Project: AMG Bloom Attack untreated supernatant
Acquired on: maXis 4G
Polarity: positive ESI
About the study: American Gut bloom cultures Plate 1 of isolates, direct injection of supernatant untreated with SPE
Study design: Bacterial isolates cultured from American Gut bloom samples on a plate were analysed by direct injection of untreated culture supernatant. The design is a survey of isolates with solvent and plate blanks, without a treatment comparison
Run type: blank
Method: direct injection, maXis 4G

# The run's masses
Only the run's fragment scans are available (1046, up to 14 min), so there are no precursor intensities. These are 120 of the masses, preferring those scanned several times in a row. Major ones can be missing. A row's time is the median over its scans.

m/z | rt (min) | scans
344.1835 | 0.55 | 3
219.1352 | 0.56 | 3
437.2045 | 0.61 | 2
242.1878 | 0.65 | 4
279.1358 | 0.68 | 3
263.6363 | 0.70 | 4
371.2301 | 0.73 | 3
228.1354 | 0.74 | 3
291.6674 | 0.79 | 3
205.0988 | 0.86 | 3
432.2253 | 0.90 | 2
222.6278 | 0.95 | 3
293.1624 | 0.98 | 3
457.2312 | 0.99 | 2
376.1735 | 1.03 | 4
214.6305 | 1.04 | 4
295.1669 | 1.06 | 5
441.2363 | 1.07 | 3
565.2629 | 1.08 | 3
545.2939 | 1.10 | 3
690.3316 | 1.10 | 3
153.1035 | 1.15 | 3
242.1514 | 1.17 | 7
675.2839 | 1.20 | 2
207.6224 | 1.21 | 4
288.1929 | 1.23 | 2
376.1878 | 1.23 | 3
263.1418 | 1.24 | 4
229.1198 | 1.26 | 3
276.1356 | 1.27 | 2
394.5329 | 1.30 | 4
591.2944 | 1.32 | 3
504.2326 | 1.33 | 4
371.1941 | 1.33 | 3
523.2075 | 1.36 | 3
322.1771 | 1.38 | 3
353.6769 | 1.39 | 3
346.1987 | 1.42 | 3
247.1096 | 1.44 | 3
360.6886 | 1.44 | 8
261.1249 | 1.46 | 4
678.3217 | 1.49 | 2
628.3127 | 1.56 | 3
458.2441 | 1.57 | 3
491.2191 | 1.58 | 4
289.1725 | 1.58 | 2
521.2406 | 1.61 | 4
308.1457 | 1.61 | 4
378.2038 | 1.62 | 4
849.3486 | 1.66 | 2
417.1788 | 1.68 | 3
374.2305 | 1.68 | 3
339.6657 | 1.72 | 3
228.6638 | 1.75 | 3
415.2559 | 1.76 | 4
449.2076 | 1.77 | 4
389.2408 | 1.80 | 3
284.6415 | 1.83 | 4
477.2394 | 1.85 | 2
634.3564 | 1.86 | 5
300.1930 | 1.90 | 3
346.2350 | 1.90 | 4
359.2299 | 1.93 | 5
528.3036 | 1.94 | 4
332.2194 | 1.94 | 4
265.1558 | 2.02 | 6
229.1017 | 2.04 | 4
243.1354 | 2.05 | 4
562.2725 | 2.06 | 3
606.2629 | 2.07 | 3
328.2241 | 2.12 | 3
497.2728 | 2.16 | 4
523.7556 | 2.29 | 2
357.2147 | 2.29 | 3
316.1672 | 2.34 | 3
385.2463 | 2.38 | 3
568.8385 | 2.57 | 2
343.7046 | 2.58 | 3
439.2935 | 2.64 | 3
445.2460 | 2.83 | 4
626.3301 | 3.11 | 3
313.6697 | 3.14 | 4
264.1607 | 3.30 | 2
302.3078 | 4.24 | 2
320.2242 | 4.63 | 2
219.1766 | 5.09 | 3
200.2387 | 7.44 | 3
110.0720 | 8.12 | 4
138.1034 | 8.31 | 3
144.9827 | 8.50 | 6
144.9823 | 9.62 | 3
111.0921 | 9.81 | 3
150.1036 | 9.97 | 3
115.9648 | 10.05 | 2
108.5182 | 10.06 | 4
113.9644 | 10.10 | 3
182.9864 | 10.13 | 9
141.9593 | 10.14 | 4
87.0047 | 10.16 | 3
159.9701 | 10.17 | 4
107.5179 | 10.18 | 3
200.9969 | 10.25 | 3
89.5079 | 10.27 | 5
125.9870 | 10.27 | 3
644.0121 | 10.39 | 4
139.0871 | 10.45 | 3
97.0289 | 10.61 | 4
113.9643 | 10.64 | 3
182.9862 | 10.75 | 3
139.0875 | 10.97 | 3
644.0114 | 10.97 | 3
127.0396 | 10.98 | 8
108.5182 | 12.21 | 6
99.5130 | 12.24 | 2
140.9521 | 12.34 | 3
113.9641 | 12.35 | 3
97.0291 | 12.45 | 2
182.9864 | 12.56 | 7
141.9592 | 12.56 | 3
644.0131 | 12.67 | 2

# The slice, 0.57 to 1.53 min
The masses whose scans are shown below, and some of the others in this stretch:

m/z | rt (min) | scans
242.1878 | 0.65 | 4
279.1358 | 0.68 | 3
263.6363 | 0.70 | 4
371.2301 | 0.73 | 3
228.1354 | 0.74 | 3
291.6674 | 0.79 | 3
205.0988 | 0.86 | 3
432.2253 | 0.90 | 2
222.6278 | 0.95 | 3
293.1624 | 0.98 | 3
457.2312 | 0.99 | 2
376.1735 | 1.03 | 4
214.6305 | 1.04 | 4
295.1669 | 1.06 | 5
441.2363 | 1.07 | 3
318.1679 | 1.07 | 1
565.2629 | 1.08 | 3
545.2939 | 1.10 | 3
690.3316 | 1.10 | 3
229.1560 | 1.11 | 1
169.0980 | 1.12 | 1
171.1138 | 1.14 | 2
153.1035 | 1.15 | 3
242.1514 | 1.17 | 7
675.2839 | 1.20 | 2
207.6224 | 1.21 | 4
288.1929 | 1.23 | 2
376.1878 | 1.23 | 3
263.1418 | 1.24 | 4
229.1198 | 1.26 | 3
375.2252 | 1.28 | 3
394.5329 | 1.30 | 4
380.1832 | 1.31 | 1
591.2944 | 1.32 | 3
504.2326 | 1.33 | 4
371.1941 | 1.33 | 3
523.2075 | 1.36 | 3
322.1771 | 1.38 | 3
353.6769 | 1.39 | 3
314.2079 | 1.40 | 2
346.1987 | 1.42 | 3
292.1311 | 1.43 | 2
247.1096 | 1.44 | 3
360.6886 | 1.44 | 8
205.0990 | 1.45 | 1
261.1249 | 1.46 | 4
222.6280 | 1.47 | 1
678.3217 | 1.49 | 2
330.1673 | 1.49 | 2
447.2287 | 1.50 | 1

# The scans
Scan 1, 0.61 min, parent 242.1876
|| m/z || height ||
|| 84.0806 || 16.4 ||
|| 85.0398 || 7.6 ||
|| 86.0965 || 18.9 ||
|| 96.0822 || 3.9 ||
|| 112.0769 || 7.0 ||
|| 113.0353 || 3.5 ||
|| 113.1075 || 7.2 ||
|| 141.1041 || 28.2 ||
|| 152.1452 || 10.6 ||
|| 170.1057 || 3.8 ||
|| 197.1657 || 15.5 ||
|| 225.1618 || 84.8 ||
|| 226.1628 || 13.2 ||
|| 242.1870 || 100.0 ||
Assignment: C12H24N3O2+; most likely C12H23N3O2 as [M+H]+. No structure assigned. (p = 0.73).
Ranked candidates for C12H23N3O2 [M+H]+:
  0.40 3-(4-aminobutyl)-6-(2-methylpropyl)piperazine-2,5-dione, CC(C)CC1NC(=O)C(CCCCN)NC1=O
  0.10 3-(4-aminobutyl)-6-[(2S)-butan-2-yl]piperazine-2,5-dione, CCC(C)C1NC(=O)C(CCCCN)NC1=O (in silico)
  0.50 something else
Peak formulas, by exact mass:
  84.0806 C5H10N+ (C7H14N2O2 lost)
  85.0398 C3H5N2O+ (C9H19NO lost)
  86.0965 C5H12N+ (C7H12N2O2 lost)
  96.0822 C6H10N+ (C6H14N2O2 lost)
  112.0769 C6H10NO+ (C6H14N2O lost)
  113.0353 C4H5N2O2+ (C8H19N lost)
  113.1075 C6H13N2+ (C6H11NO2 lost)
  197.1657 C11H21N2O+ (CH3NO lost)
  225.1618 C12H21N2O2+ (NH3 lost)
  242.1870 C12H24N3O2+ precursor

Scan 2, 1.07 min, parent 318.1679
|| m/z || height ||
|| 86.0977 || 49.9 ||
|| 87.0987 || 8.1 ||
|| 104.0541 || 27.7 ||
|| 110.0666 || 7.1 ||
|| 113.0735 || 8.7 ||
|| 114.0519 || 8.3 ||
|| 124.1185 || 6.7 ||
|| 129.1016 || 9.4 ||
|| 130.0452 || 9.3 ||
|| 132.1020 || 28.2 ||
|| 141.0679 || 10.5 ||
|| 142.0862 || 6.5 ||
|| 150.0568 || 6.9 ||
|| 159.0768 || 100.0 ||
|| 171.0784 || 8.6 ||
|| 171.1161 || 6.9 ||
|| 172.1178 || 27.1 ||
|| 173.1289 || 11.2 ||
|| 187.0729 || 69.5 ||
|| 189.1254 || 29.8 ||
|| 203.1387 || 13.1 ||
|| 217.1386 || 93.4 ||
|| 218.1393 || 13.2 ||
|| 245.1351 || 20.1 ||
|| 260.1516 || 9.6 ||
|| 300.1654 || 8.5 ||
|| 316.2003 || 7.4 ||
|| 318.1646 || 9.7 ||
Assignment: C13H24N3O6+; most likely C13H23N3O6 as [M+H]+. No structure assigned. (p = 0.93).
Peak formulas, by exact mass:
  86.0977 C5H12N+
  132.1020 C6H14NO2+ (C7H10N2O4 lost)
  142.0862 C7H12NO2+ (C6H12N2O4 lost)
  159.0768 C6H11N2O3+ (C7H13NO3 lost)
  173.1289 C8H17N2O2+ (C5H7NO4 lost)
  187.0729 C7H11N2O4+ (C6H13NO2 lost)
  189.1254 C8H17N2O3+ (C5H7NO3 lost)
  203.1387 C9H19N2O3+ (C4H5NO3 lost)
  260.1516 C12H22NO5+ (CH2N2O lost)
  318.1646 C13H24N3O6+ precursor

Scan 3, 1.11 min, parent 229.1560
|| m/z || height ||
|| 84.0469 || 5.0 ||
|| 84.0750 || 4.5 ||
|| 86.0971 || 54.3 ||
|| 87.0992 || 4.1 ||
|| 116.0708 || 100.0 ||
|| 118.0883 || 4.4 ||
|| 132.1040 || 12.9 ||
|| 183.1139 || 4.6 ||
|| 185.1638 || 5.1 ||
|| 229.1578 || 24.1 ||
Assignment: The ion is C11H21N2O3+. (p = 0.99). Likely class: Carboxylic acids and derivatives. May be an in-source fragment.
Peak formulas, by exact mass:
  86.0971 C5H12N+ (C6H9NO3 lost)
  116.0708 C5H10NO2+ (C6H11NO lost)
  183.1139 C9H15N2O2+ (C2H6O lost)
  229.1578 C11H21N2O3+ precursor

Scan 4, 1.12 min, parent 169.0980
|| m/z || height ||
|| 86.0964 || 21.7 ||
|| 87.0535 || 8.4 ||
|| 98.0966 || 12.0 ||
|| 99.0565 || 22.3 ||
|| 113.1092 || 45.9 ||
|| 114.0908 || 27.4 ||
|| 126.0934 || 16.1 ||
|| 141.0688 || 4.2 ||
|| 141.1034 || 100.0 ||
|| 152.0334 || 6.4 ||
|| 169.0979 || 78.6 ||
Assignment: The ion is C8H13N2O2+. (p = 0.99).
Peak formulas, by exact mass:
  86.0964 C5H12N+ (C3HNO2 lost)
  98.0966 C6H12N+ (C2HNO2 lost)
  99.0565 C4H7N2O+ (C4H6O lost)
  114.0908 C6H12NO+ (C2HNO lost)
  141.1034 C7H13N2O+ (CO lost)
  169.0979 C8H13N2O2+ precursor

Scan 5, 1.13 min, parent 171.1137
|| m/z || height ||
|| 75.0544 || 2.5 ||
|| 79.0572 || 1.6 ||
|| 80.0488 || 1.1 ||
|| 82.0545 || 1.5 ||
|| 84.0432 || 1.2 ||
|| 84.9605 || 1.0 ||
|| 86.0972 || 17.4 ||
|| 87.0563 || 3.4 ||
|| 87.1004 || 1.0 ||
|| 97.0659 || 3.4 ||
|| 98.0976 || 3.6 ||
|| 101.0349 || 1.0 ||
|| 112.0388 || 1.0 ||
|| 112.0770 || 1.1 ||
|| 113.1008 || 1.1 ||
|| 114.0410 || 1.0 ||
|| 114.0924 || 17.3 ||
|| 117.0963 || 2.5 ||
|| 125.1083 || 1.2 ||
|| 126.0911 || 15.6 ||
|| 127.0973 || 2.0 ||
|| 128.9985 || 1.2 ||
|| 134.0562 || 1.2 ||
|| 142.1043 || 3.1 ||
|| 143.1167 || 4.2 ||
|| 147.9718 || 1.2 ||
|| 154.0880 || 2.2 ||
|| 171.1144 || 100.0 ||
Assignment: C8H15N2O2+; most likely C8H14N2O2 as [M+H]+. No structure assigned. (p = 0.96). Likely class: Carboxylic acids and derivatives.
Ranked candidates for C8H14N2O2 [M+H]+:
  0.35 3-(2-methylpropyl)piperazine-2,5-dione, CC(C)CC1NC(=O)CNC1=O
  0.15 CCC(C)C1NC(=O)CNC1=O
  0.50 something else
Peak formulas, by exact mass:
  80.0488 C5H6N+ (C3H9NO2 lost)
  86.0972 C5H12N+ (C3H3NO2 lost)
  87.0563 C3H7N2O+ (C5H8O lost)
  97.0659 C6H9O+ (C2H6N2O lost)
  98.0976 C6H12N+ (C2H3NO2 lost)
  101.0349 C3H5N2O2+ (C5H10 lost)
  112.0388 C5H6NO2+ (C3H9N lost)
  112.0770 C6H10NO+ (C2H5NO lost)
  114.0924 C6H12NO+ (C2H3NO lost)
  125.1083 C7H13N2+ (CH2O2 lost)
  126.0911 C7H12NO+ (CH3NO lost)
  171.1144 C8H15N2O2+ precursor

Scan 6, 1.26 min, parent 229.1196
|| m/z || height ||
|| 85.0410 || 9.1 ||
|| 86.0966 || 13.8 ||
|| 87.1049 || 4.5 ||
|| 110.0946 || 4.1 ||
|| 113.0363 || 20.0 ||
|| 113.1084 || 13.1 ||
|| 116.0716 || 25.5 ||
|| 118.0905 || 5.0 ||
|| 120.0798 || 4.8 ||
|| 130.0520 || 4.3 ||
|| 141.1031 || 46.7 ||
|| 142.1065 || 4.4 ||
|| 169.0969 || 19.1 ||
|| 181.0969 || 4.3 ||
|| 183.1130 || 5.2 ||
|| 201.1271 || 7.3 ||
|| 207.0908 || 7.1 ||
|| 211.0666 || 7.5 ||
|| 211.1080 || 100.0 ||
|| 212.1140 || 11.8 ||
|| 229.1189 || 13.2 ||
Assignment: The ion is C10H17N2O4+. (p = 0.91).
Peak formulas, by exact mass:
  85.0410 C3H5N2O+ (C7H12O3 lost)
  86.0966 C5H12N+ (C5H5NO4 lost)
  113.1084 C6H13N2+ (C4H4O4 lost)
  116.0716 C5H10NO2+ (C5H7NO2 lost)
  141.1031 C7H13N2O+ (C3H4O3 lost)
  169.0969 C8H13N2O2+ (C2H4O2 lost)
  181.0969 C9H13N2O2+ (CH4O2 lost)
  183.1130 C9H15N2O2+ (CH2O2 lost)
  211.1080 C10H15N2O3+ (H2O lost)
  229.1189 C10H17N2O4+ precursor

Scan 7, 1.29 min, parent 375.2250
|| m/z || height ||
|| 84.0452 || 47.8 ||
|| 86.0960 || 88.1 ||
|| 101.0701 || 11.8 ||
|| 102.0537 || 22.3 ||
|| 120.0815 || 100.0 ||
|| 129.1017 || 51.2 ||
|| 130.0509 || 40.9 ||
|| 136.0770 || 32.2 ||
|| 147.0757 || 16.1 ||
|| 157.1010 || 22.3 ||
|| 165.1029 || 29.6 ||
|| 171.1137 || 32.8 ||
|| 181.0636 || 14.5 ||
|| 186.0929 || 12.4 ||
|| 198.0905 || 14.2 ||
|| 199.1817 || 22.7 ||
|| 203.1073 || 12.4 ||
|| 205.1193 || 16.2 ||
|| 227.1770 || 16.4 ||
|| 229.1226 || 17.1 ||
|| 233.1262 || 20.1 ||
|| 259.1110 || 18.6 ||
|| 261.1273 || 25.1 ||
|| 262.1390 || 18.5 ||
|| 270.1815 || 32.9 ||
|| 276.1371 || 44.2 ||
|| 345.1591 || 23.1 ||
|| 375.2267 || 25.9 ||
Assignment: C16H31N4O6+; most likely C16H30N4O6 as [M+H]+. No structure assigned. (p = 0.92). Likely class: Polypeptides.
Peak formulas, by exact mass:
  84.0452 C4H6NO+
  86.0960 C5H12N+
  120.0815 C8H10N+
  130.0509 C5H8NO3+
  136.0770 C8H10NO+
  157.1010 C12H13+
  165.1029 C9H13N2O+
  171.1137 C8H15N2O2+
  181.0636 C11H7N3+•
  186.0929 C12H12NO+
  199.1817 C11H23N2O+ (C5H8N2O5 lost)
  203.1073 C13H15O2+
  205.1193 C8H17N2O4+ (C8H14N2O2 lost)
  227.1770 C12H23N2O2+ (C4H8N2O4 lost)
  233.1262 C8H17N4O4+ (C8H14O2 lost)
  270.1815 C13H24N3O3+ (C3H7NO3 lost)
  276.1371 C14H18N3O3+
  375.2267 C16H31N4O6+ precursor

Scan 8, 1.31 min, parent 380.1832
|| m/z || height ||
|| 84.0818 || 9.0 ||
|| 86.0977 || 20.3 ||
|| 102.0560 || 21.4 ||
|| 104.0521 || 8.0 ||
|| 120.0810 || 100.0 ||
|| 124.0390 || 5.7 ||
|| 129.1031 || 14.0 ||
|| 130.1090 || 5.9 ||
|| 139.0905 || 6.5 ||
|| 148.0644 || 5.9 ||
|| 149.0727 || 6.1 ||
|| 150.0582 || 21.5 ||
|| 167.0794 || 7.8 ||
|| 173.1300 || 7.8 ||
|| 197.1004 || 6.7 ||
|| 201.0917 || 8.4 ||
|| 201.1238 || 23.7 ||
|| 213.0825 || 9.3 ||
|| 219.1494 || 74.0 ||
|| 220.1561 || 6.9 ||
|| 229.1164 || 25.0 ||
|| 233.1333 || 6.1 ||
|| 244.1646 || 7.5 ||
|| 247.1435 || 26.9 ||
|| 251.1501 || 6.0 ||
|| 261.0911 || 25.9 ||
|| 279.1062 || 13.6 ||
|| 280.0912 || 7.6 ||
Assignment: C18H26N3O6+; most likely C18H25N3O6 as [M+H]+. No structure assigned. (p = 0.94). Likely class: Polypeptides.
Ranked candidates for C18H25N3O6 [M+H]+:
  0.19 Phe-Val-Asp, CC(C)C(NC(=O)C(N)Cc1ccccc1)C(=O)NC(CC(=O)O)C(=O)O
  0.81 something else
Peak formulas, by exact mass:
  84.0818 C5H10N+
  86.0977 C5H12N+
  102.0560 C4H8NO2+
  120.0810 C8H10N+
  124.0390 C6H6NO2+
  129.1031 C6H13N2O+
  173.1300 C8H17N2O2+
  201.0917 C13H13O2+ (C5H13N3O4 lost)
  201.1238 C9H17N2O3+ (C9H9NO3 lost)
  219.1494 C13H19N2O+ (C5H7NO5 lost)
  220.1561 C10H22NO4+ (C8H4N2O2 lost)
  261.0911 C16H11N3O+•

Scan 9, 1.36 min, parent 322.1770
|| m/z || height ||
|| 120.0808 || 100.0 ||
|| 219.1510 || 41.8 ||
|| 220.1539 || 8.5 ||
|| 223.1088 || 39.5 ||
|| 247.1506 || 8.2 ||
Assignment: [M+H]+ of C16H23N3O4; probably Val-Phe-Gly, CC(C)C(N)C(=O)NC(Cc1ccccc1)C(=O)NCC(=O)O or a near isomer. (p = 0.78). Likely class: Polypeptides.
Peak formulas, by exact mass:
  120.0808 C8H10N+
  219.1510 C13H19N2O+ (C3H5NO3 lost)
  223.1088 C11H15N2O3+ (C5H9NO lost)

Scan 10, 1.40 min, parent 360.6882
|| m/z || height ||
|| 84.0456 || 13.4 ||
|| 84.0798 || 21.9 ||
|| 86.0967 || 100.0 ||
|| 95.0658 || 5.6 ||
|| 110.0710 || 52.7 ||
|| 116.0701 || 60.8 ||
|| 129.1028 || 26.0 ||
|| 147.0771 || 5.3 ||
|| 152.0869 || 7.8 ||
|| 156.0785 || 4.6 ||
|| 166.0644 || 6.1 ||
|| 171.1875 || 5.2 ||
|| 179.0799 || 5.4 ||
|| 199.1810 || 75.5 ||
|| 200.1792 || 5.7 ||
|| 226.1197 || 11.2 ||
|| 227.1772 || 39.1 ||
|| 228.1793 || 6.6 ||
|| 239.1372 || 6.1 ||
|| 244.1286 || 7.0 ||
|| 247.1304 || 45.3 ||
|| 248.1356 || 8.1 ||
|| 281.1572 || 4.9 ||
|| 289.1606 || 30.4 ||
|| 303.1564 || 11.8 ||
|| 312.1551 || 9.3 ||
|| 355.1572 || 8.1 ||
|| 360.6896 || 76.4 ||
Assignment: Low-mass fragments fit 116.0701 C5H10NO2+, 110.0710 C5H8N3+, 86.0967 C5H12N+, 84.0456 C4H6NO+. No formula scored well. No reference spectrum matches.

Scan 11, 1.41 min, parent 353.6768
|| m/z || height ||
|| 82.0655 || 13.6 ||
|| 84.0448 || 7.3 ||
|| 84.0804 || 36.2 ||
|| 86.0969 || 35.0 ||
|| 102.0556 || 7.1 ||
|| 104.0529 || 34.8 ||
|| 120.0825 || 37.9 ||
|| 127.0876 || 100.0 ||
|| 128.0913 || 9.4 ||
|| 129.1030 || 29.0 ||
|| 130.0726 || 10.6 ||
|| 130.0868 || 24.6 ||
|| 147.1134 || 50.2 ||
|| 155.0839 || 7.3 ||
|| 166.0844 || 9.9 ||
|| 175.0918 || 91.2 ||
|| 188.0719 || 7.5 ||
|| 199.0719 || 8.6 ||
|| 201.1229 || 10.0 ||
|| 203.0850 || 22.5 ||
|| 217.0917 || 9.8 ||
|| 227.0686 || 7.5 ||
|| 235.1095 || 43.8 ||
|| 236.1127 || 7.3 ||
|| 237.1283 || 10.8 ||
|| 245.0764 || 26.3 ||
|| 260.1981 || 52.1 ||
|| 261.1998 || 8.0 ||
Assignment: Low-mass fragments fit 147.1134 C6H15N2O2+, 127.0876 C6H11N2O+, 102.0556 C4H8NO2+, 86.0969 C5H12N+, 84.0804 C5H10N+, 84.0448 C4H6NO+, 82.0655 C5H8N+. No formula scored well. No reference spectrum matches.

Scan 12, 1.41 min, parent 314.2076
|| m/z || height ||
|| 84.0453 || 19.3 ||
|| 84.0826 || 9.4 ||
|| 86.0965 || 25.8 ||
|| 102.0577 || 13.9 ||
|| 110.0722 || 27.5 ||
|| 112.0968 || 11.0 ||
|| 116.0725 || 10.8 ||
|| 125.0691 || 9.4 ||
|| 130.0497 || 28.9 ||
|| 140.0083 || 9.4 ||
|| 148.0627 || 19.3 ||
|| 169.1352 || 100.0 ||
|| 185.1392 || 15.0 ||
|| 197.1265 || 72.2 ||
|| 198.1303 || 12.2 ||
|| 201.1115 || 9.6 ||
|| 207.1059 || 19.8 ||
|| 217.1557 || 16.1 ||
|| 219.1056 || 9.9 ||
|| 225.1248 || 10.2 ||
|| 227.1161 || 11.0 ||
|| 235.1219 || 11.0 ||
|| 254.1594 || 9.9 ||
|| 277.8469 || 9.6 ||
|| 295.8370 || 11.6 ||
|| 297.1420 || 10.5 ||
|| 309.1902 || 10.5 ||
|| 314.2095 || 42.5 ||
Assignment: Ion formula probably C15H28N3O4+. (p = 0.57).
Ranked candidates for C15H27N3O4 [M+H]+:
  0.15 Pro-Val-Val, CC(C)C(NC(=O)C(NC(=O)C1CCCN1)C(C)C)C(=O)O
  0.85 something else
Peak formulas, by exact mass:
  84.0453 C4H6NO+
  86.0965 C5H12N+
  110.0722 C5H8N3+
  130.0497 C5H8NO3+ (C10H20N2O lost)
  169.1352 C9H17N2O+ (C6H11NO3 lost)
  217.1557 C10H21N2O3+ (C5H7NO lost)
  225.1248 C11H17N2O3+ (C4H11NO lost)
  227.1161 C11H17NO4+•
  235.1219 C13H17NO3+•
  314.2095 C15H28N3O4+ precursor

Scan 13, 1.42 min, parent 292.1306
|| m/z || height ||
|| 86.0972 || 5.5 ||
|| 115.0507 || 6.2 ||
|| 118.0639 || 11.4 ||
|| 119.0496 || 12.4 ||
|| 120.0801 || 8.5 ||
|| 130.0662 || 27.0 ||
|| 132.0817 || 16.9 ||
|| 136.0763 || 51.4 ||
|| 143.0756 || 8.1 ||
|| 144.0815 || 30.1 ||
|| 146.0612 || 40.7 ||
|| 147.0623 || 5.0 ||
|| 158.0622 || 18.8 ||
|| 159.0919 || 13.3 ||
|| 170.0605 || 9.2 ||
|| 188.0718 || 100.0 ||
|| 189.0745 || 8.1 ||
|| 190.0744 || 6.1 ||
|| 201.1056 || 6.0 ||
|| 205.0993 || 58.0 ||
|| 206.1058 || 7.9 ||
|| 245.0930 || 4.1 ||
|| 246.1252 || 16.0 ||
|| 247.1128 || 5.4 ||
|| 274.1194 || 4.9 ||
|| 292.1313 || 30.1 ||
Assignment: [M+H]+ of C14H17N3O4; probably NC(CO)C(=O)NC(Cc1c[nH]c2ccccc12)C(=O)O or a near isomer. (p = 0.73). Likely class: Carboxylic acids and derivatives.
Peak formulas, by exact mass:
  86.0972 C5H12N+
  115.0507 C4H7N2O2+ (C10H11NO2 lost)
  119.0496 C8H7O+ (C6H11N3O3 lost)
  130.0662 C9H8N+ (C5H10N2O4 lost)
  132.0817 C9H10N+ (C5H8N2O4 lost)
  136.0763 C8H10NO+ (C6H8N2O3 lost)
  144.0815 C10H10N+ (C4H8N2O4 lost)
  146.0612 C9H8NO+ (C5H10N2O3 lost)
  159.0919 C10H11N2+ (C4H7NO4 lost)
  170.0605 C11H8NO+ (C3H10N2O3 lost)
  188.0718 C11H10NO2+ (C3H8N2O2 lost)
  205.0993 C11H13N2O2+ (C3H5NO2 lost)
  245.0930 C13H13N2O3+ (CH5NO lost)
  246.1252 C13H16N3O2+ (CH2O2 lost)
  274.1194 C14H16N3O3+ (H2O lost)
  292.1313 C14H18N3O4+ precursor

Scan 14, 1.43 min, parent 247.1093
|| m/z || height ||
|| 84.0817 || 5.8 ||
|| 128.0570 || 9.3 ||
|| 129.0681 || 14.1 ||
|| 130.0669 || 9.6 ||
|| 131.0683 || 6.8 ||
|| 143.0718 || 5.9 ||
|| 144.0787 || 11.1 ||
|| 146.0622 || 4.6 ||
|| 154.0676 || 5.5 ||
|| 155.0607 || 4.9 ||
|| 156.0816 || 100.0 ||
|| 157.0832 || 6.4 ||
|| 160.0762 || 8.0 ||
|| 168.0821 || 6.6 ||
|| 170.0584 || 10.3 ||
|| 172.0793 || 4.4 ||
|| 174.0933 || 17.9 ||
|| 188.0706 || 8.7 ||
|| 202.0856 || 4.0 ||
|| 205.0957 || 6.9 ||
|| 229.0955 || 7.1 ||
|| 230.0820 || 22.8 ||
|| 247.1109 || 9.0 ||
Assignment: C13H15N2O3+; most likely C13H14N2O3 as [M+H]+. No structure assigned. (p = 0.91).
Ranked candidates for C13H14N2O3 [M+H]+:
  0.43 O=C(O)C1Cc2c([nH]c3ccccc23)C(CO)N1
  0.04 2-amino-5-(1H-indol-3-yl)-4-oxopentanoic acid, NC(CC(=O)Cc1c[nH]c2ccccc12)C(=O)O
  0.53 something else
Peak formulas, by exact mass:
  84.0817 C5H10N+ (C8H5NO3 lost)
  143.0718 C7H11O3+ (C6H4N2 lost)
  155.0607 C10H7N2+ (C3H8O3 lost)
  156.0816 C11H10N+ (C2H5NO3 lost)
  160.0762 C10H10NO+ (C3H5NO2 lost)
  168.0821 C12H10N+ (CH5NO3 lost)
  188.0706 C11H10NO2+ (C2H5NO lost)
  230.0820 C13H12NO3+ (NH3 lost)
  247.1109 C13H15N2O3+ precursor

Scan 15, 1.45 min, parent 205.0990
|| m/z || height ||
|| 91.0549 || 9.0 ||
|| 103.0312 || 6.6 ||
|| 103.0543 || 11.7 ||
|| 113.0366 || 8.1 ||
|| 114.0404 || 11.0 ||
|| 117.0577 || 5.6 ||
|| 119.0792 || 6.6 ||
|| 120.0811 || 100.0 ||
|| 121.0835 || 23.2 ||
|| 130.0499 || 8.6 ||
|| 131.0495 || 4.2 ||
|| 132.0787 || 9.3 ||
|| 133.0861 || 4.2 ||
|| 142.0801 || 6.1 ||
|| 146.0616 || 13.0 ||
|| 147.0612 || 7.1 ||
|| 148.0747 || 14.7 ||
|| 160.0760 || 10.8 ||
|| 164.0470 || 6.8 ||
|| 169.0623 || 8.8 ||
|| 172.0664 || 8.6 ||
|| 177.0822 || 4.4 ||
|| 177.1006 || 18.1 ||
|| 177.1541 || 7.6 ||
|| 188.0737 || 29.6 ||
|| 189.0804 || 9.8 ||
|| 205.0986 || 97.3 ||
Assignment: C11H13N2O2+; most likely C11H12N2O2 as [M+H]+. No structure assigned. A better scan would help confirm this. (p = 0.90).
Ranked candidates for C11H12N2O2 [M+H]+:
  0.38 O=C1CNC(=O)C(Cc2ccccc2)N1
  0.03 5-benzyl-1,3-diazinane-4,6-dione, O=C1NCNC(=O)C1Cc1ccccc1
  0.59 something else
Peak formulas, by exact mass:
  91.0549 C7H7+ (C4H6N2O2 lost)
  103.0543 C8H7+ (C3H6N2O2 lost)
  120.0811 C8H10N+ (C3H3NO2 lost)
  131.0495 C9H7O+ (C2H6N2O lost)
  146.0616 C9H8NO+ (C2H5NO lost)
  160.0760 C10H10NO+ (CH3NO lost)
  205.0986 C11H13N2O2+ precursor

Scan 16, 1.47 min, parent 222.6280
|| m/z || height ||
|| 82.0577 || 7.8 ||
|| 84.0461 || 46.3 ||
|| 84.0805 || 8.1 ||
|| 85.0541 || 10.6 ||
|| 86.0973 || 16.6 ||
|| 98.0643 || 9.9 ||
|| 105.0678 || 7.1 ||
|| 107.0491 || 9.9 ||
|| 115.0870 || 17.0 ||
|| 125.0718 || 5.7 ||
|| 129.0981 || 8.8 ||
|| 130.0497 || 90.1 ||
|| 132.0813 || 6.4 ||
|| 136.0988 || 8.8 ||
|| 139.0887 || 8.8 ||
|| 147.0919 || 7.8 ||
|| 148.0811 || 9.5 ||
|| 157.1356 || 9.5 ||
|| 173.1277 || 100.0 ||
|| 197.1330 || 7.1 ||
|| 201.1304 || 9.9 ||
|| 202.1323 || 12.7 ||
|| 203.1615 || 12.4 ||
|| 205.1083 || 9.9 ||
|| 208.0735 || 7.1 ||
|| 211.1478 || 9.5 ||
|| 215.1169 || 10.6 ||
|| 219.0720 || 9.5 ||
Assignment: No formula scored well. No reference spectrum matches.

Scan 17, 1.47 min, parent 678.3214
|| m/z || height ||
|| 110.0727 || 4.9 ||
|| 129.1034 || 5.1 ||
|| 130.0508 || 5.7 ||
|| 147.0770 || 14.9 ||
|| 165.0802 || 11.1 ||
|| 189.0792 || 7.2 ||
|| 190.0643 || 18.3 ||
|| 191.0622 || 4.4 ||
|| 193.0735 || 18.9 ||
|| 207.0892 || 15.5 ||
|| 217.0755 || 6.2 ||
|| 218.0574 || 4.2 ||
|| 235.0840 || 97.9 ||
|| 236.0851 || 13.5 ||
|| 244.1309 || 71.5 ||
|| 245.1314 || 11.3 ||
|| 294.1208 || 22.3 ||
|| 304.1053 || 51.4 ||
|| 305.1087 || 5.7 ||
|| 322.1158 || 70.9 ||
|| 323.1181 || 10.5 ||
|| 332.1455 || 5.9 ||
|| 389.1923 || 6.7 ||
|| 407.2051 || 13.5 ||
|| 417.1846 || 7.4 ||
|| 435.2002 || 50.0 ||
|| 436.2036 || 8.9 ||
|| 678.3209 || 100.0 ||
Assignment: Ion formula probably C29H44N9O10+. (p = 0.84).
Peak formulas, by exact mass:
  110.0727 C5H8N3+
  129.1034 C6H13N2O+
  130.0508 C5H8NO3+
  147.0770 C5H11N2O3+
  165.0802 C9H11NO2+•
  190.0643 C11H10O3+•
  191.0622 C13H7N2+
  193.0735 C8H9N4O2+
  207.0892 C9H11N4O2+
  218.0574 C10H8N3O3+
  235.0840 C10H11N4O3+
  417.1846 C14H25N8O7+
  678.3209 C29H44N9O10+ precursor

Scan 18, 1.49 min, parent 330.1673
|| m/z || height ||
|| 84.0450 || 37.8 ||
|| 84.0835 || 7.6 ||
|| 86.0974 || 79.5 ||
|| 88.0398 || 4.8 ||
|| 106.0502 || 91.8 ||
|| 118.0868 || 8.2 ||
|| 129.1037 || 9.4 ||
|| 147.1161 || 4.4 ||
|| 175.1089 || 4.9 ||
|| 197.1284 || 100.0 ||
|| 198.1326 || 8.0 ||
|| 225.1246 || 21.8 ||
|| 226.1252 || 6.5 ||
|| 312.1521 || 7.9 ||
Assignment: The ion is C14H24N3O6+. (p = 1.00). Likely class: Carboxylic acids and derivatives.
Ranked candidates:
  0.12 Glu-Leu-Ser, CC(C)CC(NC(=O)C(N)CCC(=O)O)C(=O)NC(CO)C(=O)O as [M+H-H2O]+
  0.07 CC(C)CC(NC(=O)C1CCC(=O)N1)C(=O)NC(CO)C(=O)O as [M+H]+ (in silico)
  0.04 Glu-Ile-Ser, CCC(C)C(NC(=O)C(N)CCC(=O)O)C(=O)NC(CO)C(=O)O as [M+H-H2O]+
  0.77 something else
Peak formulas, by exact mass:
  84.0450 C4H6NO+
  86.0974 C5H12N+
  88.0398 C3H6NO2+
  106.0502 C3H8NO3+
  118.0868 C5H12NO2+
  129.1037 C6H13N2O+
  175.1089 C7H15N2O3+ (C7H9NO3 lost)
  197.1284 C10H17N2O2+ (C4H7NO4 lost)
  225.1246 C11H17N2O3+ (C3H7NO3 lost)

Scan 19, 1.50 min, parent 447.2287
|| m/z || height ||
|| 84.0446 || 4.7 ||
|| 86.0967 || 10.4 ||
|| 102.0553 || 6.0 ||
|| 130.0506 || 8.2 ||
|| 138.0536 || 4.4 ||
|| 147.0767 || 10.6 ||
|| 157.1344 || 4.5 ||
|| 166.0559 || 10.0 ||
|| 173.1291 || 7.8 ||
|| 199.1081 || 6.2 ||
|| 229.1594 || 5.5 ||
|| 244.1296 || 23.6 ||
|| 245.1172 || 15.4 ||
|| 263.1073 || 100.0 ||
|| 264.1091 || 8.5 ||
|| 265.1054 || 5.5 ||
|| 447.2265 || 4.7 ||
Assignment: Probably not a sample metabolite as such: magnesium adduct ion, MgC15H36N4O8Na+. (p = 0.65)

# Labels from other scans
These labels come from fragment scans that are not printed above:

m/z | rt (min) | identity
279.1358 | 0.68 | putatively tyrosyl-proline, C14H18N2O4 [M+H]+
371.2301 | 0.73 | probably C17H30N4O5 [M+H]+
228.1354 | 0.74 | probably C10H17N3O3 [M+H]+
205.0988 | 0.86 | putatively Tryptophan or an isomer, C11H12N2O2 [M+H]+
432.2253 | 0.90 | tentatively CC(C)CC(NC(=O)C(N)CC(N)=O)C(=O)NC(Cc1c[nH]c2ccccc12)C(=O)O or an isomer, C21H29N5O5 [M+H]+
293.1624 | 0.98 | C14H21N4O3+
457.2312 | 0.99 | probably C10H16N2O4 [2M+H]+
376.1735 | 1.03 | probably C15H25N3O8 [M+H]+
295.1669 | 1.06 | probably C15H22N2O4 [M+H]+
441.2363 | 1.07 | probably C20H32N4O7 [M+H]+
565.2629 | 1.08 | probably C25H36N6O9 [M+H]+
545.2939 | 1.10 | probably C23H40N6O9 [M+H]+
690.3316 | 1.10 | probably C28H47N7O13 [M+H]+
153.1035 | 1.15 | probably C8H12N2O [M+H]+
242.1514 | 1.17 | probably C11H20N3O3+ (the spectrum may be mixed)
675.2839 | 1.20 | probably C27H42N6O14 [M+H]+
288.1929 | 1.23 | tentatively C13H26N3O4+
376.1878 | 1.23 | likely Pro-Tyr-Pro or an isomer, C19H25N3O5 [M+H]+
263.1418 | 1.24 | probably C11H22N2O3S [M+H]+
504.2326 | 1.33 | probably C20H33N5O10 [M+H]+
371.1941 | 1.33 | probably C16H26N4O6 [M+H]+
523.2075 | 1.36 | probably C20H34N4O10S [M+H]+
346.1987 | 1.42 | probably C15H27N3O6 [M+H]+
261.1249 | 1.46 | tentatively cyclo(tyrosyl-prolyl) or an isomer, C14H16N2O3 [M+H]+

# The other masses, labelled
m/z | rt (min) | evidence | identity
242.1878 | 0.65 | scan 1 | probably C12H23N3O2 [M+H]+
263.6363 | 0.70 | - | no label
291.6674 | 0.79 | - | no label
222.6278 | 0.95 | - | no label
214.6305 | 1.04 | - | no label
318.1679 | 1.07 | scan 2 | probably C13H23N3O6 [M+H]+
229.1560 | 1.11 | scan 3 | C11H21N2O3+
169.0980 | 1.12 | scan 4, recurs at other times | C8H13N2O2+ (perhaps background, or a peak's tail)
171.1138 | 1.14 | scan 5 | probably C8H14N2O2 [M+H]+
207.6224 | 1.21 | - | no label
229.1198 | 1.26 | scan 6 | C10H17N2O4+
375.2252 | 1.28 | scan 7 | probably C16H30N4O6 [M+H]+
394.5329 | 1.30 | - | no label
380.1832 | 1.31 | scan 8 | probably C18H25N3O6 [M+H]+
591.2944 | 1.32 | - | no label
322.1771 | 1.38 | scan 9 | likely Val-Phe-Gly or an isomer, C16H23N3O4 [M+H]+
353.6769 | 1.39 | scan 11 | no label
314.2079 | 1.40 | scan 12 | tentatively C15H28N3O4+
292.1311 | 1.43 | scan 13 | likely NC(CO)C(=O)NC(Cc1c[nH]c2ccccc12)C(=O)O or an isomer, C14H17N3O4 [M+H]+
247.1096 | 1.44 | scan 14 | probably C13H14N2O3 [M+H]+
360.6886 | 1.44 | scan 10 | no label
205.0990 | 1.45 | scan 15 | probably C11H12N2O2 [M+H]+
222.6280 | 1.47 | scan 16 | no label
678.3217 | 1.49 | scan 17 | tentatively C29H44N9O10+
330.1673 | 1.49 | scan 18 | C14H24N3O6+
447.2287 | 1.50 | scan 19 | probably a magnesium adduct ion